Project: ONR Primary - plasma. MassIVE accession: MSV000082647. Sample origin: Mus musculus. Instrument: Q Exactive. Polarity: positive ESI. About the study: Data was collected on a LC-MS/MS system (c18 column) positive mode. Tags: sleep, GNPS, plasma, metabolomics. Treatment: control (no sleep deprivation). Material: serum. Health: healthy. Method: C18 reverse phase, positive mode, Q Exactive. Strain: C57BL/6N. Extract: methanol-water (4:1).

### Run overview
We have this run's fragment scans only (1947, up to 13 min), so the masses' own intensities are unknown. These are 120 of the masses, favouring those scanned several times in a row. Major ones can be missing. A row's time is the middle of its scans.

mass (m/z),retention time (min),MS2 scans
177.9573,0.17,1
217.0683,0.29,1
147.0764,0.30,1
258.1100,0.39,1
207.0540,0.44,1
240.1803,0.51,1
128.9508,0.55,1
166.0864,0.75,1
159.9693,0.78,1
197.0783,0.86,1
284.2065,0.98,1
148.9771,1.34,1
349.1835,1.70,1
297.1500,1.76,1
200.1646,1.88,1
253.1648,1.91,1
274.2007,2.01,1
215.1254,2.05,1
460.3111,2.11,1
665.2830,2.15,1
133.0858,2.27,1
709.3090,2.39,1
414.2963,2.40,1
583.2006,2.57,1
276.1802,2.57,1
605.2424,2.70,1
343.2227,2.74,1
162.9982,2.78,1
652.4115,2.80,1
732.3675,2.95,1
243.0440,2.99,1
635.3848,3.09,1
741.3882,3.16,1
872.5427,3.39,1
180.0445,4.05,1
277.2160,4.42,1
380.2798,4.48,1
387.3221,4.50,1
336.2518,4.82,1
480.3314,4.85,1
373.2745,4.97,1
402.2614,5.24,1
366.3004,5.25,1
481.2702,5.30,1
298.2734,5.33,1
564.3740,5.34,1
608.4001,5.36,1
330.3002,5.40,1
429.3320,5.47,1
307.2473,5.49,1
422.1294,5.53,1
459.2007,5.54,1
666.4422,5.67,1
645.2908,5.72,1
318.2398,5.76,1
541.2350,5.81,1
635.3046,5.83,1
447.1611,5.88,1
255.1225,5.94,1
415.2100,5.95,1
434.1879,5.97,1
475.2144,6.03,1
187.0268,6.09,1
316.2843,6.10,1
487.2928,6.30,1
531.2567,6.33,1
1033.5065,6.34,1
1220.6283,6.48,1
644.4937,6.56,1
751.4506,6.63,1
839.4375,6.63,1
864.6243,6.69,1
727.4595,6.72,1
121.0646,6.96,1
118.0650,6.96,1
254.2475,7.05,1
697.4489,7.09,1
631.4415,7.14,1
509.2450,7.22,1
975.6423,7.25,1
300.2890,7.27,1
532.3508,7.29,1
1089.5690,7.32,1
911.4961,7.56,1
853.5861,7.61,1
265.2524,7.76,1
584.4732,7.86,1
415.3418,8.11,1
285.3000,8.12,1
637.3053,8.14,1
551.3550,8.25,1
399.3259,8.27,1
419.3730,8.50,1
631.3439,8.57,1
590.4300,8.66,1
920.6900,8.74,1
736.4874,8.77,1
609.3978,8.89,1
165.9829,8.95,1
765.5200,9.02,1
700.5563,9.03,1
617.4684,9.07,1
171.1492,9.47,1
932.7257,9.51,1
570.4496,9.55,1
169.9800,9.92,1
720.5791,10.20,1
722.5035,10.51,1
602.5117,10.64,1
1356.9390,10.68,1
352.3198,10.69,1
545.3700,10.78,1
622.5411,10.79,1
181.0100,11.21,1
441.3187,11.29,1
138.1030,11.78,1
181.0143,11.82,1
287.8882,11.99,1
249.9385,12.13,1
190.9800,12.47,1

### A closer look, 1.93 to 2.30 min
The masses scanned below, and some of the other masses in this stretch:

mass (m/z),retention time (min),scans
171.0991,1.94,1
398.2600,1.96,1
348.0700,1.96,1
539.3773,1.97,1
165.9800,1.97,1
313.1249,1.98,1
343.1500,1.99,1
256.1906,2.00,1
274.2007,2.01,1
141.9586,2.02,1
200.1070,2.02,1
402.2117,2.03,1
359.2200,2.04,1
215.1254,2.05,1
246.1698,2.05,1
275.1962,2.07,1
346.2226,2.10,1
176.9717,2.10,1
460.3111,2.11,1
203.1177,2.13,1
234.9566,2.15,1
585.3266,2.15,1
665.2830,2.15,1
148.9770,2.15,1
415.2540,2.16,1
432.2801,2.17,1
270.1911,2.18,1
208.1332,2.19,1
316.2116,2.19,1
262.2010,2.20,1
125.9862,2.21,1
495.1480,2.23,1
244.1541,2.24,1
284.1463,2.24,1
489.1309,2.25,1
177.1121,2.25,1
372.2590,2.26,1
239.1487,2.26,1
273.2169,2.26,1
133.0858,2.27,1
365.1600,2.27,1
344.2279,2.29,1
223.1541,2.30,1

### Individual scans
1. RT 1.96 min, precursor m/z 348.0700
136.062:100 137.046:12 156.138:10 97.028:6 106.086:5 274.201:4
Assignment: Fragment formulas: 137.046 C5H5N4O+, 136.062 C5H6N5+, 106.086 C4H12NO2+, 97.028 C5H5O2+. Likely adenosine 5'-monophosphate, Nc1ncnc2c1ncn2C1OC(COP(=O)(O)O)C(O)C1O (C10H14N5O7P, [M+H]+). (p = 0.80). Class: Purine nucleotides.
Ranked candidates for C10H14N5O7P [M+H]+: adenosine 5'-monophosphate, Nc1ncnc2c1ncn2C1OC(COP(=O)(O)O)C(O)C1O, p=80%; 3'-AMP, Nc1ncnc2c1ncn2C1OC(CO)C(OP(=O)(O)O)C1O, p=3%; not listed, p=17%

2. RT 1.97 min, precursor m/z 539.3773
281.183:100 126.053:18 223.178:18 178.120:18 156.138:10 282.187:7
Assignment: C26H52N4NaO6+; most likely C13H26N2O3 as [2M+Na]+. No structure assigned. (p = 0.73) Class: Carboxylic acids and derivatives. This ion alone may not settle the call.

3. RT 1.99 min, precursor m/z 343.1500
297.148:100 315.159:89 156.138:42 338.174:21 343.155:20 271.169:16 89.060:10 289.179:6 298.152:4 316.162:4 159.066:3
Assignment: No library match. No formula scored well. Small ions: 156.138 C9H18NO+, 89.060 C4H9O2+.

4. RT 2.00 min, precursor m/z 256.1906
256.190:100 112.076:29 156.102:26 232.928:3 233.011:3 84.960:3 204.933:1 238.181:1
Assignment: Peaks explained: 156.102 C8H14NO2+, 112.076 C6H10NO+. The ion is C14H26NO3+. (p = 0.99)

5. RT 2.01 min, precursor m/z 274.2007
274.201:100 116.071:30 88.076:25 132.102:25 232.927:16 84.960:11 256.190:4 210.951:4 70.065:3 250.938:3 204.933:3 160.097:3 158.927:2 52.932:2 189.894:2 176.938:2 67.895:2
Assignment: Fragments: 116.071 C5H10NO2+, 88.076 C4H10NO+. Best ion formula, uncertain: C14H28NO4+. (p = 0.53)

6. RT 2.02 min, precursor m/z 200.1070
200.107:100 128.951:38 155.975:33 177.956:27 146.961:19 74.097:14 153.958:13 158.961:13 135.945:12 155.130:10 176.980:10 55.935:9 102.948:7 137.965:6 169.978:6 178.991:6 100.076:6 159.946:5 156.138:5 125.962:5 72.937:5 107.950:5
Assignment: Best ion formula, uncertain: C13H14NO+. This spectrum alone may not be enough to confirm it.

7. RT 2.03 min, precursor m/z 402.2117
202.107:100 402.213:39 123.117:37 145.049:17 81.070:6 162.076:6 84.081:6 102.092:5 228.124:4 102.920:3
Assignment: Assigned ions: 202.107 C9H16NO4+, 162.076 C6H12NO4+, 145.049 C6H9O4+, 123.117 C9H15+, 84.081 C5H10N+, 81.070 C6H9+. C19H32NO8+; most likely C19H31NO8 as [M+H]+. No structure assigned. (p = 0.98). Class: Carboxylic acids and derivatives.
Ranked candidates for C19H31NO8 [M+H]+: CC1(C)CC(OC(=O)CCC(=O)O)CC(C)(C)N1CCOC(=O)CCC(=O)O (in silico), p=22%; not listed, p=78%

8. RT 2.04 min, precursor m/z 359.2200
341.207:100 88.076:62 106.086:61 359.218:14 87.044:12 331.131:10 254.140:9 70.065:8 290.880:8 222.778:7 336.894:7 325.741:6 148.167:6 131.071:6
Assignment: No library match. No formula scored well. Small ions: 131.071 C6H11O3+, 106.086 C4H12NO2+, 88.076 C4H10NO+, 87.044 C4H7O2+, 70.065 C4H8N+.

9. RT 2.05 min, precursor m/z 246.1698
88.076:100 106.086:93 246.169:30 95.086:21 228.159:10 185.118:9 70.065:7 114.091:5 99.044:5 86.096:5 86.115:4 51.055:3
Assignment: Fragments: 106.086 C4H12NO2+, 95.086 C7H11+, 88.076 C4H10NO+. The ion is C12H24NO4+. (p = 0.98) Class: Fatty Acyls.

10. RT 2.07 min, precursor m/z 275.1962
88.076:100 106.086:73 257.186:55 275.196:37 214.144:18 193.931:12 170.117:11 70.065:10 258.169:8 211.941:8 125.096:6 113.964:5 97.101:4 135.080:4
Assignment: Fragment formulas: 106.086 C4H12NO2+, 88.076 C4H10NO+. C13H27N2O4+; most likely C13H26N2O4 as [M+H]+. No structure assigned. (p = 0.97). Class: Fatty Acyls.
Ranked candidates for C13H26N2O4 [M+H]+: N',N'-bis(2-hydroxyethyl)nonanediamide, NC(=O)CCCCCCCC(=O)N(CCO)CCO, p=13%; NC(=O)CCCCCCCC(=O)OCCNCCO (in silico), p=4%; not listed, p=83%

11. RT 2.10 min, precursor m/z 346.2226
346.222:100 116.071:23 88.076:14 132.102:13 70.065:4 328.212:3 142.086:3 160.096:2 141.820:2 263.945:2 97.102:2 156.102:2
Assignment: Fragments: 328.212 C17H30NO5+, 142.086 C7H12NO2+, 132.102 C6H14NO2+, 116.071 C5H10NO2+, 88.076 C4H10NO+, 70.065 C4H8N+. Best ion formula, uncertain: C17H32NO6+. (p = 0.71).
Ranked candidates for C17H31NO6 [M+H]+: Maoxianamide A, CCC(O)C(C)(O)C=CCC(C)=CC(O)C(=O)NCCC(O)CO, p=20%; not listed, p=80%

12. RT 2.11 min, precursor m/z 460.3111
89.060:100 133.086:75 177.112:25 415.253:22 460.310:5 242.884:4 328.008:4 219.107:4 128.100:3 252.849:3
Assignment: Assigned product ions: 177.112 C8H17O4+, 89.060 C4H9O2+. [M+NH4]+ of C20H42O10; best candidate, uncertain: PEG-10EO, CCOCCOCCOCCOCCOCCOCCOCCOCCOCCO. (p = 0.53). Class: Organooxygen compounds.
Ranked candidates for C20H42O10 [M+NH4]+: PEG-10EO, CCOCCOCCOCCOCCOCCOCCOCCOCCOCCO, p=53%; not listed, p=47%

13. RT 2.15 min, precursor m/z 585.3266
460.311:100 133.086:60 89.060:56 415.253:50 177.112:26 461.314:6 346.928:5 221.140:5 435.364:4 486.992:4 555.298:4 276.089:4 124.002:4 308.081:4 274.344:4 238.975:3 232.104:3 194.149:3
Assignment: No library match. No formula scored well. Small ions: 89.060 C4H9O2+.

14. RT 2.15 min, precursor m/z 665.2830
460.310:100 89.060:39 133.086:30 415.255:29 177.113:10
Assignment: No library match. No formula scored well. Small ions: 89.060 C4H9O2+.

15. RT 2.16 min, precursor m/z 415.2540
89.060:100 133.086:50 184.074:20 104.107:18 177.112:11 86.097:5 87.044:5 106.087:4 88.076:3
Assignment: Fragments: 177.112 C8H17O4+, 89.060 C4H9O2+. Likely Nonaethylene glycol, OCCOCCOCCOCCOCCOCCOCCOCCOCCO (C18H38O10, [M+H]+). (p = 0.89). Class: Organooxygen compounds.
Ranked candidates for C18H38O10 [M+H]+: Nonaethylene glycol, OCCOCCOCCOCCOCCOCCOCCOCCOCCO, p=89%; not listed, p=11%

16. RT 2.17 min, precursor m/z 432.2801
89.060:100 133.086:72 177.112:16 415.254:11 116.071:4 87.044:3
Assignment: Elutes with scan 15, and the two masses fit one molecule, C18H38O10, as [M+H]+ there and [M+NH4]+ here. Assigned product ions: 415.254 C18H39O10+, 177.112 C8H17O4+, 89.060 C4H9O2+. Likely Nonaethylene glycol, OCCOCCOCCOCCOCCOCCOCCOCCOCCO (C18H38O10, [M+NH4]+). (p = 0.88). Class: Organooxygen compounds.
Ranked candidates for C18H38O10 [M+NH4]+: Nonaethylene glycol, OCCOCCOCCOCCOCCOCCOCCOCCOCCO, p=88%; not listed, p=12%

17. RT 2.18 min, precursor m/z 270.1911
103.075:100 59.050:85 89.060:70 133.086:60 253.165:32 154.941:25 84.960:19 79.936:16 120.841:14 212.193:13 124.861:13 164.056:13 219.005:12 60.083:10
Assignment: Fragments: 253.165 C11H25O6+, 103.075 C5H11O2+, 89.060 C4H9O2+, 59.050 C3H7O+. Likely 2,5,8,11,14-Pentaoxahexadecan-16-ol, COCCOCCOCCOCCOCCO (C11H24O6, [M+NH4]+). (p = 0.87). Class: Organooxygen compounds.
Ranked candidates for C11H24O6 [M+NH4]+: 2,5,8,11,14-Pentaoxahexadecan-16-ol, COCCOCCOCCOCCOCCO, p=87%; not listed, p=13%

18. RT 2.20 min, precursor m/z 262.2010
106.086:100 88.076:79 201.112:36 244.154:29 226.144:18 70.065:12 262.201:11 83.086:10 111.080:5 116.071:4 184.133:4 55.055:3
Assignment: Assigned ions: 106.086 C4H12NO2+, 88.076 C4H10NO+. C13H28NO4+; most likely C13H27NO4 as [M+H]+. No structure assigned. (p = 0.84)

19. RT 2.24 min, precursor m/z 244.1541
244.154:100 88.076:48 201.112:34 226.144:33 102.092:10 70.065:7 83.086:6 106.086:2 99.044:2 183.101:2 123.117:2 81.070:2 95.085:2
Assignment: Fragment formulas: 226.144 C12H20NO3+, 201.112 C10H17O4+, 88.076 C4H10NO+. The ion is C12H22NO4+. (p = 0.99)

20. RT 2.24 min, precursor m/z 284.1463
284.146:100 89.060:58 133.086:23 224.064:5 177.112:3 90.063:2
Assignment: C12H23NNaO5+; most likely C12H23NO5 as [M+Na]+. No structure assigned. This ion alone may not settle the call. (p = 0.89)

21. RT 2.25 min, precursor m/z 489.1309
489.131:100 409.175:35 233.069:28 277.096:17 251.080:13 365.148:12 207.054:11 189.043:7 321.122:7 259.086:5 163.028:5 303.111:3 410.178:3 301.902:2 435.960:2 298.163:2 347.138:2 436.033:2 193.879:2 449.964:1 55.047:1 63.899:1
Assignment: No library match. No formula scored well. Precursor loses SO3 to 409.175.

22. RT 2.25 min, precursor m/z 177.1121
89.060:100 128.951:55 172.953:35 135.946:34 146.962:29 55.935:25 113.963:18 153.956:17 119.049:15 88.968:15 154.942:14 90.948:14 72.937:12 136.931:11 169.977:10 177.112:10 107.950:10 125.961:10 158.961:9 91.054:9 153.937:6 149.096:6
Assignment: Reads as inorganic or metal-containing ion. (p = 0.80)

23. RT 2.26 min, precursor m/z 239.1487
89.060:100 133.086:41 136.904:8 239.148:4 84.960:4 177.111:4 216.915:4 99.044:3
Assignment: Likely pentaethylene glycol, OCCOCCOCCOCCOCCO (C10H22O6, [M+H]+). (p = 0.88). Class: Organooxygen compounds.
Ranked candidates for C10H22O6 [M+H]+: pentaethylene glycol, OCCOCCOCCOCCOCCO, p=88%; not listed, p=12%

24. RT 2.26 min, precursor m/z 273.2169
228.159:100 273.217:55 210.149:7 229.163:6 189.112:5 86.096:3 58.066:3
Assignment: Fragments: 228.159 C12H22NO3+, 210.149 C12H20NO2+. C14H29N2O3+; most likely C14H28N2O3 as [M+H]+. No structure assigned. (p = 0.91). Class: Fatty Acyls.
Ranked candidates for C14H28N2O3 [M+H]+: 9-[3-(dimethylamino)propylamino]-9-oxononanoic acid, CN(C)CCCNC(=O)CCCCCCCC(=O)O, p=46%; not listed, p=54%

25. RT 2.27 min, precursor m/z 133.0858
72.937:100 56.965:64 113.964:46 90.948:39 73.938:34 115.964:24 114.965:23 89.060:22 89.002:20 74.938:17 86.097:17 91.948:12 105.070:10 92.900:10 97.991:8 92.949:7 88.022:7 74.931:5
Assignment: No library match. No formula scored well. Small ions: 89.060 C4H9O2+.

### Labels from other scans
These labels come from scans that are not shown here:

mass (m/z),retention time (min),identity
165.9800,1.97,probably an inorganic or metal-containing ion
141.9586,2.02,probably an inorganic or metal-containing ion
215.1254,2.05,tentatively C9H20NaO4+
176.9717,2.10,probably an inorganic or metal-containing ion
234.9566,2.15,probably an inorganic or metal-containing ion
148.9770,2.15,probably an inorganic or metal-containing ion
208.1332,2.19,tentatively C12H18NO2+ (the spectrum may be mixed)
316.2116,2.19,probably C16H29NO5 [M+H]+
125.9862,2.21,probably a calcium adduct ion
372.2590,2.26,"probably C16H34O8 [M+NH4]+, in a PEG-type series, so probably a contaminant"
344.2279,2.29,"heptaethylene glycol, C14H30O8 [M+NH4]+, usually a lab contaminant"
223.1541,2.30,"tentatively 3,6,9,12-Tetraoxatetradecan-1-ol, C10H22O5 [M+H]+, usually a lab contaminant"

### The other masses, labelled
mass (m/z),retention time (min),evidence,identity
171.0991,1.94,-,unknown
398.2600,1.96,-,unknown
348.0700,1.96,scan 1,"likely adenosine 5'-monophosphate, C10H14N5O7P [M+H]+"
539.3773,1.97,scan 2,probably C13H26N2O3 [2M+Na]+
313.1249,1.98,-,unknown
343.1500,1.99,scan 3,unknown
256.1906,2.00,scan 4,C14H26NO3+
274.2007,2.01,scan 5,tentatively C14H28NO4+
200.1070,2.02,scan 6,tentatively C13H14NO+
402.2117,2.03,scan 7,probably C19H31NO8 [M+H]+
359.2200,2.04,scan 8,unknown
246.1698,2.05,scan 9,C12H24NO4+
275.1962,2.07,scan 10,probably C13H26N2O4 [M+H]+
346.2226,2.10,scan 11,tentatively C17H32NO6+
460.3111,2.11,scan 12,"tentatively PEG-10EO, C20H42O10 [M+NH4]+, usually a lab contaminant"
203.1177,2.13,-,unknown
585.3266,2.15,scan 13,unknown
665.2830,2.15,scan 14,unknown
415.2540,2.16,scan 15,"likely Nonaethylene glycol, C18H38O10 [M+H]+, usually a lab contaminant"
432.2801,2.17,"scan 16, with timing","probably [M+NH4]+ of the molecule that gives 415.2540 (likely Nonaethylene glycol), usually a lab contaminant"
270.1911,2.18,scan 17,"likely 2,5,8,11,14-Pentaoxahexadecan-16-ol, C11H24O6 [M+NH4]+, usually a lab contaminant"
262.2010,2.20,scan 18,probably C13H27NO4 [M+H]+
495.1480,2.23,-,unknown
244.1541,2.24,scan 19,C12H22NO4+
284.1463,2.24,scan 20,probably C12H23NO5 [M+Na]+
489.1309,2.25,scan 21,unknown
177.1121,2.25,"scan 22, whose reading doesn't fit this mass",unknown
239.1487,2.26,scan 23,"likely pentaethylene glycol, C10H22O6 [M+H]+, usually a lab contaminant"
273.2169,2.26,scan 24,probably C14H28N2O3 [M+H]+
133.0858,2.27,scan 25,unknown
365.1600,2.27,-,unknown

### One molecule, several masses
- At 2.16 min, 2 masses probably come from one molecule, likely Nonaethylene glycol (C18H38O10), usually a lab contaminant: 415.2540 [M+H]+ and 432.2801 [M+NH4]+.